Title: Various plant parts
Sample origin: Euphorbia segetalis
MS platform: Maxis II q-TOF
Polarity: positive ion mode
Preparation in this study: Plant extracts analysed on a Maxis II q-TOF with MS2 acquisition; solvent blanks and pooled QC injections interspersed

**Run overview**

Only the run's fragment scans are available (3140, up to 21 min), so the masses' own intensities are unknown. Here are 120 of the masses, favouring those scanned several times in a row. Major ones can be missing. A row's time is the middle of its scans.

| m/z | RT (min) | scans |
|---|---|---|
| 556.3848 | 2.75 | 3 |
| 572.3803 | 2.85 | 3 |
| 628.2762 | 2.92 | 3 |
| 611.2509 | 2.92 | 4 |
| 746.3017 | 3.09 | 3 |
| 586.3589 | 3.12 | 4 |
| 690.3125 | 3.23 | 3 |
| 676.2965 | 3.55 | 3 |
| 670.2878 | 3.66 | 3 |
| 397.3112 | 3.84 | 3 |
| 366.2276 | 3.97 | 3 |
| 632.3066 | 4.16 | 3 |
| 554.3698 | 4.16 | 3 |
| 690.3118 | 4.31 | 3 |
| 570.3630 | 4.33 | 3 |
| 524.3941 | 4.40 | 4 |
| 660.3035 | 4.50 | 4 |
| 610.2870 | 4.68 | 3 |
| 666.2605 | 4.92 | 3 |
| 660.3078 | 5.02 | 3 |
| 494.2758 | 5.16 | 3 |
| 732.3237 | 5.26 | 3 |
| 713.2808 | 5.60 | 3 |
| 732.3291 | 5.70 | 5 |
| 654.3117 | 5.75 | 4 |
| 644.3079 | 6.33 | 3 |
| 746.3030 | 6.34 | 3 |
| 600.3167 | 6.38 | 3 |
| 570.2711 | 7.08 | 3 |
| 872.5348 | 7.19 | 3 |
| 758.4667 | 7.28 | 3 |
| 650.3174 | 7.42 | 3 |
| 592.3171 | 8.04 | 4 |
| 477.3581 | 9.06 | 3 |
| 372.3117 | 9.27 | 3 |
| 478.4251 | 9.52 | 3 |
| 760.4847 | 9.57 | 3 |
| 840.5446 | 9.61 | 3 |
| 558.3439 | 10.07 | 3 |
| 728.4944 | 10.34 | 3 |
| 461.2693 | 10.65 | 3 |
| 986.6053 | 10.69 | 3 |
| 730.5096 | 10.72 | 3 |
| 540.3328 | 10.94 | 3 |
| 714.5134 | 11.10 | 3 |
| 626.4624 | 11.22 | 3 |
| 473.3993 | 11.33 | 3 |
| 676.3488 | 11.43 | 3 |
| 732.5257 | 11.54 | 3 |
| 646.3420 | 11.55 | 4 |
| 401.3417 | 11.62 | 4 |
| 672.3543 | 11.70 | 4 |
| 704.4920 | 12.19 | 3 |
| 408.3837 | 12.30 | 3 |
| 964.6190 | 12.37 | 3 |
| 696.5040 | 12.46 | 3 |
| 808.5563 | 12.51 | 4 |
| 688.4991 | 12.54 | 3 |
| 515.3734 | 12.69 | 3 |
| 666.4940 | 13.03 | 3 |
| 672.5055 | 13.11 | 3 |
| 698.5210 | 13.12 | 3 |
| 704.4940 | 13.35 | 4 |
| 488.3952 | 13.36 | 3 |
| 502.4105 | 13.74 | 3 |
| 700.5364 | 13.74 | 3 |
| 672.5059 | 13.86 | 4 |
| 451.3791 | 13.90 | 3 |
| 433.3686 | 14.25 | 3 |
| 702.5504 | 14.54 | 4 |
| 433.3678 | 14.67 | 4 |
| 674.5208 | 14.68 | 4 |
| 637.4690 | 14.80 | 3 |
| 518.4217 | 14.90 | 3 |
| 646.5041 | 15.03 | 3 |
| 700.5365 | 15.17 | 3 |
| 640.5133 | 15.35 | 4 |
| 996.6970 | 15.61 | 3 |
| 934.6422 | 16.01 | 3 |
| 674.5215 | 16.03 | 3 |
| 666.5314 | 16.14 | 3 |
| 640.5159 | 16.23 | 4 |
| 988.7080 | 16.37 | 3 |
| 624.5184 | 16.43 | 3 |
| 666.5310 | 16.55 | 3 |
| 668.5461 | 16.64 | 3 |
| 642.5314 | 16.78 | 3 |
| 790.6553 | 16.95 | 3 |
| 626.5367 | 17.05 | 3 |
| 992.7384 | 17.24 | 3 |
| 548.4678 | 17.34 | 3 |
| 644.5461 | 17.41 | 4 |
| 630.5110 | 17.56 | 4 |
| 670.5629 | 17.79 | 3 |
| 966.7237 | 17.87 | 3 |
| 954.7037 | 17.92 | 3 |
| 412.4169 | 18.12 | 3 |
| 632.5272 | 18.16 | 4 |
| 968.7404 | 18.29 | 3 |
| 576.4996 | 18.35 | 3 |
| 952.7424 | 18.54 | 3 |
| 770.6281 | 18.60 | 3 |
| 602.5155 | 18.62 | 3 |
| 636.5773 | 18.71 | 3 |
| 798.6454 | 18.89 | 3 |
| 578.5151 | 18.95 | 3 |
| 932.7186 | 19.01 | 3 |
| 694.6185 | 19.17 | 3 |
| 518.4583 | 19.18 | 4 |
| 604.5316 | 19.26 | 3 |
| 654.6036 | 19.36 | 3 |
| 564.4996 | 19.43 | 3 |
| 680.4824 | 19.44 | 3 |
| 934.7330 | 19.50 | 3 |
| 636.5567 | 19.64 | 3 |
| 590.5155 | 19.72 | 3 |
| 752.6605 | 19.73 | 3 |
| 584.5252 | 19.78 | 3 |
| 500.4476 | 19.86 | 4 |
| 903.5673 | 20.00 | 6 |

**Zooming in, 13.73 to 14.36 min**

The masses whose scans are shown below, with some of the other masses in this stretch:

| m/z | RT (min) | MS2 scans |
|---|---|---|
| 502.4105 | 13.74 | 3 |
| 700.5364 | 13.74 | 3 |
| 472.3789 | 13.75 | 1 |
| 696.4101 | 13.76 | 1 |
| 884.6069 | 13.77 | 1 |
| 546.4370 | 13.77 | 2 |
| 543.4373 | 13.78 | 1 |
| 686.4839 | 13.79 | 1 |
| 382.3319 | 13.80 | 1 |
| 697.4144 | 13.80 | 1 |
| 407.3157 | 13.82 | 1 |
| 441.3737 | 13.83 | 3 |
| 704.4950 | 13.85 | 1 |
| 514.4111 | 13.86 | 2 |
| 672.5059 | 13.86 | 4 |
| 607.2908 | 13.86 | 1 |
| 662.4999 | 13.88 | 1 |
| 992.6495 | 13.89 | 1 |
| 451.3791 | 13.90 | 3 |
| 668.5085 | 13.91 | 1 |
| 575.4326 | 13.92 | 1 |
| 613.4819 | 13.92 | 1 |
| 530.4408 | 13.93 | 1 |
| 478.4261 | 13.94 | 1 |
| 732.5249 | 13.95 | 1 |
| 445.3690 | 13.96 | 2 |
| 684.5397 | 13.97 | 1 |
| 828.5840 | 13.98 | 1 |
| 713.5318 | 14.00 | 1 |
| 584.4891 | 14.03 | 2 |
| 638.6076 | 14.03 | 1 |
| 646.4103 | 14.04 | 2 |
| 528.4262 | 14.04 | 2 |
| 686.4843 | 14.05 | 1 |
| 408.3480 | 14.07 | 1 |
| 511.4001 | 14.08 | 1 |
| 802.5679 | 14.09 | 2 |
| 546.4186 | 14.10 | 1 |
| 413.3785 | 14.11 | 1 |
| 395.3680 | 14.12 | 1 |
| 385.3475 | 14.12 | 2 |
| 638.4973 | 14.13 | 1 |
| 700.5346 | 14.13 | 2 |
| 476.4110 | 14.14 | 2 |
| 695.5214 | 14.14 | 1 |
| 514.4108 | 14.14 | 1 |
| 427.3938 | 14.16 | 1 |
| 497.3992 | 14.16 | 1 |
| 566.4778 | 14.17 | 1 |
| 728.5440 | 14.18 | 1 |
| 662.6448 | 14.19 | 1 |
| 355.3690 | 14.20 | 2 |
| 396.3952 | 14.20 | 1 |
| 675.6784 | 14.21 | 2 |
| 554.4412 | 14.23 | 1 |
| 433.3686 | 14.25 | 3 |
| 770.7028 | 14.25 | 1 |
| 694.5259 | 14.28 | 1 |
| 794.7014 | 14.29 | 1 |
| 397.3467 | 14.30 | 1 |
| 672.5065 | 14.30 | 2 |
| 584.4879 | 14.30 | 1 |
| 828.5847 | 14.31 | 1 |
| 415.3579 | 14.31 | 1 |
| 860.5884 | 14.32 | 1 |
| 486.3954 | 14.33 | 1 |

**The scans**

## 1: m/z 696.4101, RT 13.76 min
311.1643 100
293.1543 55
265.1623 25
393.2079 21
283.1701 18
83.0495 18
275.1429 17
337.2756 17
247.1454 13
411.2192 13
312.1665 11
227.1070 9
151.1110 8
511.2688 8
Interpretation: Fragments with one fitting formula: 83.0495 C5H7O+.

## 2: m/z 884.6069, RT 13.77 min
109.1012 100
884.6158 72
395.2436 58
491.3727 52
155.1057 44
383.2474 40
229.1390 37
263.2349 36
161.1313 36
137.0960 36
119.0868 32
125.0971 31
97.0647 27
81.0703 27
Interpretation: Fragments with one fitting formula: 137.0960 C9H13O+, 109.1012 C8H13+, 97.0647 C6H9O+, 81.0703 C6H9+.

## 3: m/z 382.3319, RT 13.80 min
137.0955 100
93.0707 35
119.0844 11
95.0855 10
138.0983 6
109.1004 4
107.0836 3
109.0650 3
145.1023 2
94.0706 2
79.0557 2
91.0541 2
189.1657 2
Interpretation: Tentative composition C23H44NO3+. (p = 0.77).
Annotated peaks: 95.0855 C7H11+ | 119.0844 C9H11+ | 137.0955 C9H13O+

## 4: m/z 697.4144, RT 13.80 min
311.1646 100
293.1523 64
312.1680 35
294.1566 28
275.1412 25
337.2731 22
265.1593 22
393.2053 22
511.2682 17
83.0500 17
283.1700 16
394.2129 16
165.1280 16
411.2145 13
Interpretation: Unassigned.

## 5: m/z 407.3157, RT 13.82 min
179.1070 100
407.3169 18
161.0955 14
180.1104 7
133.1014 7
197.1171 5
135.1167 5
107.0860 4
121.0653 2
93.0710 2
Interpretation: C25H43O4+; most likely C25H42O4 as [M+H]+. No structure assigned. (p = 0.92).
Annotated peaks: 107.0860 C8H11+ | 135.1167 C10H15+ | 161.0955 C11H13O+ | 179.1070 C11H15O2+ | 197.1171 C11H17O3+ | 407.3169 C25H43O4+ (precursor)
Possible structures for C25H42O4 [M+H]+ (probability): CCCCCCCCCCCCCC(=O)OC1CC(C)(C)C2=CC(=O)OC2(C)C1 (in silico): 0.21 | none of these: 0.79

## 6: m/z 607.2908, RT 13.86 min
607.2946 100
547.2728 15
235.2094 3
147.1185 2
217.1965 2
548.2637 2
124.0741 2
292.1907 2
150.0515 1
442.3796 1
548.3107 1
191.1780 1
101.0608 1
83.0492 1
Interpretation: Fragments with one fitting formula: 83.0492 C5H7O+.

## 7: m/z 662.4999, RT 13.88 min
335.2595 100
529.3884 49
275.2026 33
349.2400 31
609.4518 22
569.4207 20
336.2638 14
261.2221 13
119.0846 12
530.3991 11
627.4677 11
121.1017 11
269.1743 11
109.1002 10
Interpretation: Ion formula C39H68NO7+; adduct and structure open. (p = 0.99).
Annotated peaks: 109.1002 C8H13+ | 119.0846 C9H11+ | 269.1743 C15H25O4+ | 335.2595 C24H33N+• | 349.2400 C24H31NO+• | 529.3884 C33H53O5+ | 530.3991 C36H52NO2+ | 569.4207 C36H57O5+ | 609.4518 C39H61O5+ (2 H2O + NH3 lost)

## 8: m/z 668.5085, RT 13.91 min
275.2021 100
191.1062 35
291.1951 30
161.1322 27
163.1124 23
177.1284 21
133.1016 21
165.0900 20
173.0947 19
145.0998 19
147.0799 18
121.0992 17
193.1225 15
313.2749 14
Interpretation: Fragments with one fitting formula: 161.1322 C12H17+.

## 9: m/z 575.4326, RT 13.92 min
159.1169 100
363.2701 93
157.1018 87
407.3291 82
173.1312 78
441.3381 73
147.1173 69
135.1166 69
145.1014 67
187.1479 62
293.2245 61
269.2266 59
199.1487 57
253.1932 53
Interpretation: Tentative composition C35H59O6+. (p = 0.81).
Annotated peaks: 135.1166 C10H15+ | 145.1014 C11H13+ | 147.1173 C11H15+ | 157.1018 C12H13+ | 159.1169 C12H15+ | 173.1312 C13H17+ | 187.1479 C14H19+ | 269.2266 C20H29+ | 293.2245 C22H29+

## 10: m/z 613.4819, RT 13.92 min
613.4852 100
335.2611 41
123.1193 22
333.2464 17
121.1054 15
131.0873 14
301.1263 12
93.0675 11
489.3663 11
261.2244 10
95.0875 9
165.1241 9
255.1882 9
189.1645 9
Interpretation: Unknown.

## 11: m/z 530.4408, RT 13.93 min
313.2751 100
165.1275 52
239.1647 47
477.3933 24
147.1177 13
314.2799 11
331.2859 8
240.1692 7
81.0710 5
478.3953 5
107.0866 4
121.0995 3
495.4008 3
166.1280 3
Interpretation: Fragments with one fitting formula: 165.1275 C11H17O+. Formula candidates: C30H60NO6+ 0.48.

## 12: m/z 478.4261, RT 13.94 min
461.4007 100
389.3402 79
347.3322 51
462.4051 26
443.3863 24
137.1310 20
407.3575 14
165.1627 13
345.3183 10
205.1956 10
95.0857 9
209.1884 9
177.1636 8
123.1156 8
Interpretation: Tentative composition C30H56NO3+. This ion alone may not settle the call.

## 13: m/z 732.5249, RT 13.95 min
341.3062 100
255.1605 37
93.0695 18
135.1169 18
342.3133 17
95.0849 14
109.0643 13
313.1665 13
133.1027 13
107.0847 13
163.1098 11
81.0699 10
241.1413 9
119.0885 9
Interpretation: Fragments with one fitting formula: 135.1169 C10H15+, 107.0847 C8H11+, 95.0849 C7H11+, 93.0695 C7H9+, 81.0699 C6H9+.

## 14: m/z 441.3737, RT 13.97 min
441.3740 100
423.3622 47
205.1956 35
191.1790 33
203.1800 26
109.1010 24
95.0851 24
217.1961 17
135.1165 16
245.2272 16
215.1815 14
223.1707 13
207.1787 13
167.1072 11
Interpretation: Ion formula C30H49O2+; adduct and structure open. (p = 1.00).
Annotated peaks: 95.0851 C7H11+ | 109.1010 C8H13+ | 135.1165 C10H15+ | 167.1072 C10H15O2+ | 191.1790 C14H23+ | 205.1956 C15H25+ | 423.3622 C30H47O+ (H2O lost) | 441.3740 C30H49O2+ (precursor)

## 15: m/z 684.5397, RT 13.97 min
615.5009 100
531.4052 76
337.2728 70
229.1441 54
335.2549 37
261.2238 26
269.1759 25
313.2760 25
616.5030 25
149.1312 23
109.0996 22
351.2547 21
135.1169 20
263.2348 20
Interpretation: Fragments with one fitting formula: 135.1169 C10H15+.

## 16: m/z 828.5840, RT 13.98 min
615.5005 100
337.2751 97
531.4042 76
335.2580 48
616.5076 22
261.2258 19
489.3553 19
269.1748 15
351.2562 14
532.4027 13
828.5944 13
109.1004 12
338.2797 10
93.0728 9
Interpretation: Fragments with one fitting formula: 109.1004 C8H13+.

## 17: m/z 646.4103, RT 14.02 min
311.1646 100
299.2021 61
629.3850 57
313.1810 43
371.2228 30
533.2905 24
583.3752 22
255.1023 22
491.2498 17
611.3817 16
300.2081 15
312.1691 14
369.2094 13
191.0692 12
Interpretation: Ion formula C40H56NO6+; adduct and structure open. (p = 1.00).
Annotated peaks: 191.0692 C11H11O3+ | 311.1646 C20H23O3+ | 313.1810 C23H23N+• | 369.2094 C26H27NO+• | 371.2228 C26H29NO+• | 533.2905 C33H41O6+ | 583.3752 C39H51O4+ (CH5NO2 lost) | 629.3850 C40H53O6+ (NH3 lost)

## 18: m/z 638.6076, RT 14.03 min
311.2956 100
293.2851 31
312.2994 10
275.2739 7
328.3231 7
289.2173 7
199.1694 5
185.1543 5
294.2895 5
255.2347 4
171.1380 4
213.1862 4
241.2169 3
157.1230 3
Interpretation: Tentative composition C40H80NO4+.

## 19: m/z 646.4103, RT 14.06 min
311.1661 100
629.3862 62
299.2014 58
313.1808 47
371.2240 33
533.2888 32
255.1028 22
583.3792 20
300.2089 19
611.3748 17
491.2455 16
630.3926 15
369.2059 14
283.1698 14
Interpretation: Ion formula C40H56NO6+; adduct and structure open. (p = 1.00).
Annotated peaks: 255.1028 C19H13N+• | 283.1698 C19H23O2+ | 300.2089 C20H28O2+• | 311.1661 C23H21N+• | 313.1808 C23H23N+• | 369.2059 C23H29O4+ | 371.2240 C26H29NO+• | 533.2888 C33H41O6+ | 583.3792 C39H51O4+ (CH5NO2 lost) | 630.3926 C40H54O6+•

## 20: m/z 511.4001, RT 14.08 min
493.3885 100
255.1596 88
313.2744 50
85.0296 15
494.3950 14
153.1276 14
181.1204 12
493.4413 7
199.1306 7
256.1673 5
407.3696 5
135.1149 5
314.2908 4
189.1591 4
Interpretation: Tentative composition C30H55O6+.
Annotated peaks: 153.1276 C10H17O+ | 255.1596 C14H23O4+ | 313.2744 C19H37O3+ | 493.3885 C30H53O5+ (H2O lost) | 494.3950 C30H54O5+•

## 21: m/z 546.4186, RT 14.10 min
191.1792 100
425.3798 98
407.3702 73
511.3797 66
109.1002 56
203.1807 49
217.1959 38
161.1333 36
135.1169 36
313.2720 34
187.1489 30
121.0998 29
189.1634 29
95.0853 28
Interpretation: C33H56NO5+; most likely C33H52O5 as [M+NH4]+. No structure assigned.

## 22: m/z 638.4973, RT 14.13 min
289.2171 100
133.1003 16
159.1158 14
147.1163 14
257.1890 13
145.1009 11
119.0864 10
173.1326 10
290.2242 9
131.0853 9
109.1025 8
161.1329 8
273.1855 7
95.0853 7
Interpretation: Tentative composition C37H68NO7+. This ion alone may not settle the call.

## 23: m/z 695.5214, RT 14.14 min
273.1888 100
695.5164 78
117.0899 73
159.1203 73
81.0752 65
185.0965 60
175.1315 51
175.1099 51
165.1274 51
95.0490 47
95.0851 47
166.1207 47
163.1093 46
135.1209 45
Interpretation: Fragments with one fitting formula: 165.1274 C11H17O+, 95.0851 C7H11+, 95.0490 C6H7O+.

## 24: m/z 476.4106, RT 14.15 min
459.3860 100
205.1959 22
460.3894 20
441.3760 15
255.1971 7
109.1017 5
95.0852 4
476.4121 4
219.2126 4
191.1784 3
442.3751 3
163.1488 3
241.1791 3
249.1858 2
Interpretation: Ion formula C30H54NO3+; adduct and structure open. A better scan would help confirm this.

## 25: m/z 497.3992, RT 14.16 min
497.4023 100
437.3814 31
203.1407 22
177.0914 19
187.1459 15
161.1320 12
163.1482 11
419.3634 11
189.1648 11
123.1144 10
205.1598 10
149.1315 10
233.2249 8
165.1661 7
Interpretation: Fragments with one fitting formula: 163.1482 C12H19+, 161.1320 C12H17+, 149.1315 C11H17+.

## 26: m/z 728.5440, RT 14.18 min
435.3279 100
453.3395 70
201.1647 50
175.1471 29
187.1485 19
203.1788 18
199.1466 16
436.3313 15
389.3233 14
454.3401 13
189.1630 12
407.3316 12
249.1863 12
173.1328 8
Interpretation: Fragments with one fitting formula: 173.1328 C13H17+.

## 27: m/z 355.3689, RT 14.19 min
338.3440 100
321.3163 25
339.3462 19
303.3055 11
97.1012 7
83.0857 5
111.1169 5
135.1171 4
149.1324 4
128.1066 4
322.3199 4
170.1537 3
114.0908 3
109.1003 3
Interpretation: Tentative composition C22H47N2O+.

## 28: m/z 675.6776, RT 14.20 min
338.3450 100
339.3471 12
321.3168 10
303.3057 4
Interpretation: Tentative composition C44H87N2O2+. This ion alone may not settle the call.

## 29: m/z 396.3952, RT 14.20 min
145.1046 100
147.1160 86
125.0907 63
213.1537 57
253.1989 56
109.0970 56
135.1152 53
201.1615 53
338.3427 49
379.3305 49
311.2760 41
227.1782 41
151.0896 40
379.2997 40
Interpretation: Tentative composition C24H50N3O+. This ion alone may not settle the call. Some main peaks are unassigned, so the spectrum may be mixed.

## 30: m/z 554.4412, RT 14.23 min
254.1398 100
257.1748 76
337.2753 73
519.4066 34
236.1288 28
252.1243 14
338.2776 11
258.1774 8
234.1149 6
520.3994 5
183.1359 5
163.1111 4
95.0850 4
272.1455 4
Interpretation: Ion formula C32H60NO6+; adduct and structure open. A better scan would help confirm this.

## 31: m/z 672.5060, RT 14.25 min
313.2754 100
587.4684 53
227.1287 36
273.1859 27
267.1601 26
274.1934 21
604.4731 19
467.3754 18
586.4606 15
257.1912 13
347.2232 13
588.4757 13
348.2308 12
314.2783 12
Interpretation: Unassigned.

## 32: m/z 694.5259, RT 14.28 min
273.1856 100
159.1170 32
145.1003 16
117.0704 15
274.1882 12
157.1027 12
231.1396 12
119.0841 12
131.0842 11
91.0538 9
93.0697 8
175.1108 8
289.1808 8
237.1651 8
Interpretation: Fragments with one fitting formula: 159.1170 C12H15+, 145.1003 C11H13+, 93.0697 C7H9+, 91.0538 C7H7+.

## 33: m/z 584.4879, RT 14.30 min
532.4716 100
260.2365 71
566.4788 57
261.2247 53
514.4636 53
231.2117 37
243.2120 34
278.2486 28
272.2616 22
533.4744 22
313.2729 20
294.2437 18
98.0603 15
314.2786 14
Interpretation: Fragments with one fitting formula: 98.0603 C5H8NO+.

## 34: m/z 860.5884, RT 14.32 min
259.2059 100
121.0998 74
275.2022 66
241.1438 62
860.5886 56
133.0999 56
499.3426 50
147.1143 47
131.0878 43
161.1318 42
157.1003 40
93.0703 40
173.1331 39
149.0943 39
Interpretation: Fragments with one fitting formula: 161.1318 C12H17+, 157.1003 C12H13+, 93.0703 C7H9+.

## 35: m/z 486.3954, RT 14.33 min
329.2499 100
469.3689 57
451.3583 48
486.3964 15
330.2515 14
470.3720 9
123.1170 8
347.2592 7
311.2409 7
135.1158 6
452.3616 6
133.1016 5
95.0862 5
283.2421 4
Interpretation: Tentative composition C31H52NO3+. A better scan would help confirm this.

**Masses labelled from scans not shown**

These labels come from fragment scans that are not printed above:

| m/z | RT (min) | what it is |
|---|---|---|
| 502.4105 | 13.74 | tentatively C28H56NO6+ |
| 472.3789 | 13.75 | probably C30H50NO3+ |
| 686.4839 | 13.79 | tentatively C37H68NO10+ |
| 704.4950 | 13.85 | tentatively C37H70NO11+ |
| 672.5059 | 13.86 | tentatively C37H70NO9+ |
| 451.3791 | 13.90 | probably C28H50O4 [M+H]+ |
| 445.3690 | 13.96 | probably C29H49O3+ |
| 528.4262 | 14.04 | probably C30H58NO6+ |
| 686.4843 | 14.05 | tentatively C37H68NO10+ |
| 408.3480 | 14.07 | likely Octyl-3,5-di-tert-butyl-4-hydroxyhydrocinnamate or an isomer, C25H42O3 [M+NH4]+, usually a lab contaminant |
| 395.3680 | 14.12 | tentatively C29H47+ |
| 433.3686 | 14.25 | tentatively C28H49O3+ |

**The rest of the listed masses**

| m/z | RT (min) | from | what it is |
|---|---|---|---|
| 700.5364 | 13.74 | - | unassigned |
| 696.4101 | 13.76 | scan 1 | unassigned |
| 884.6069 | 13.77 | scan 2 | unassigned |
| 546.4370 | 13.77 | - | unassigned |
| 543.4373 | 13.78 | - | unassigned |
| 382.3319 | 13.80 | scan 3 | tentatively C23H44NO3+ |
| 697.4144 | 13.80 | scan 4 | unassigned |
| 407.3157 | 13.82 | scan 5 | probably C25H42O4 [M+H]+ |
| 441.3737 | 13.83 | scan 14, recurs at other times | C30H49O2+ (perhaps background, or a peak's tail) |
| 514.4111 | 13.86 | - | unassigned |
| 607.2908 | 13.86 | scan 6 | unassigned |
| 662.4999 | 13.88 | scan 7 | C39H68NO7+ |
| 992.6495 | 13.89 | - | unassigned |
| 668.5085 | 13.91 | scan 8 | unassigned |
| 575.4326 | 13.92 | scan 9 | tentatively C35H59O6+ |
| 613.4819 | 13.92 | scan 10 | unassigned |
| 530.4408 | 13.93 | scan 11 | unassigned |
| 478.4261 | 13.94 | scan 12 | tentatively C30H56NO3+ |
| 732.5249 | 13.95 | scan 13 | unassigned |
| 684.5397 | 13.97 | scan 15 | unassigned |
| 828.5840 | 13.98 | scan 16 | unassigned |
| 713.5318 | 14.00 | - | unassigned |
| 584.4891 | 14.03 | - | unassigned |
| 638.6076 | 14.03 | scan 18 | tentatively C40H80NO4+ |
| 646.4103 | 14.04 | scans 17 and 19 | C40H56NO6+ |
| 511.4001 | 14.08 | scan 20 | tentatively C30H55O6+ |
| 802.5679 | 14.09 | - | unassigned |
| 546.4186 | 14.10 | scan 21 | probably C33H52O5 [M+NH4]+ |
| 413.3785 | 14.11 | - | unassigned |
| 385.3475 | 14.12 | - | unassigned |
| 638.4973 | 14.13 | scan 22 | tentatively C37H68NO7+ |
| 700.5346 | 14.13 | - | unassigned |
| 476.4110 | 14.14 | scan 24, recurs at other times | probably C30H54NO3+ (perhaps background, or a peak's tail) |
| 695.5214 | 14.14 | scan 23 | unassigned |
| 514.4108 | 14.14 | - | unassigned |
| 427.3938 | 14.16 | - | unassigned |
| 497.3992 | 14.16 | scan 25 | unassigned |
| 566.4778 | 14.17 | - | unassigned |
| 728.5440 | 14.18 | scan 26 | unassigned |
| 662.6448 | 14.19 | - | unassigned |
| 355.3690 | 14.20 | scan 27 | tentatively C22H47N2O+ |
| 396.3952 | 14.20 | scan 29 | tentatively C24H50N3O+ (the spectrum may be mixed) |
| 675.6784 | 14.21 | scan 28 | tentatively C44H87N2O2+ |
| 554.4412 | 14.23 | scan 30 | probably C32H60NO6+ |
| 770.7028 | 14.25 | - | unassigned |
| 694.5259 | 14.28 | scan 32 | unassigned |
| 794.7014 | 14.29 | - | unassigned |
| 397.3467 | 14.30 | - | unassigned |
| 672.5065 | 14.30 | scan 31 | unassigned |
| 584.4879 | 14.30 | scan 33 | unassigned |
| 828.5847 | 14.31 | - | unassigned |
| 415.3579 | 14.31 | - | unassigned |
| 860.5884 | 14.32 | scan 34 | unassigned |
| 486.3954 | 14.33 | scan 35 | tentatively C31H52NO3+ |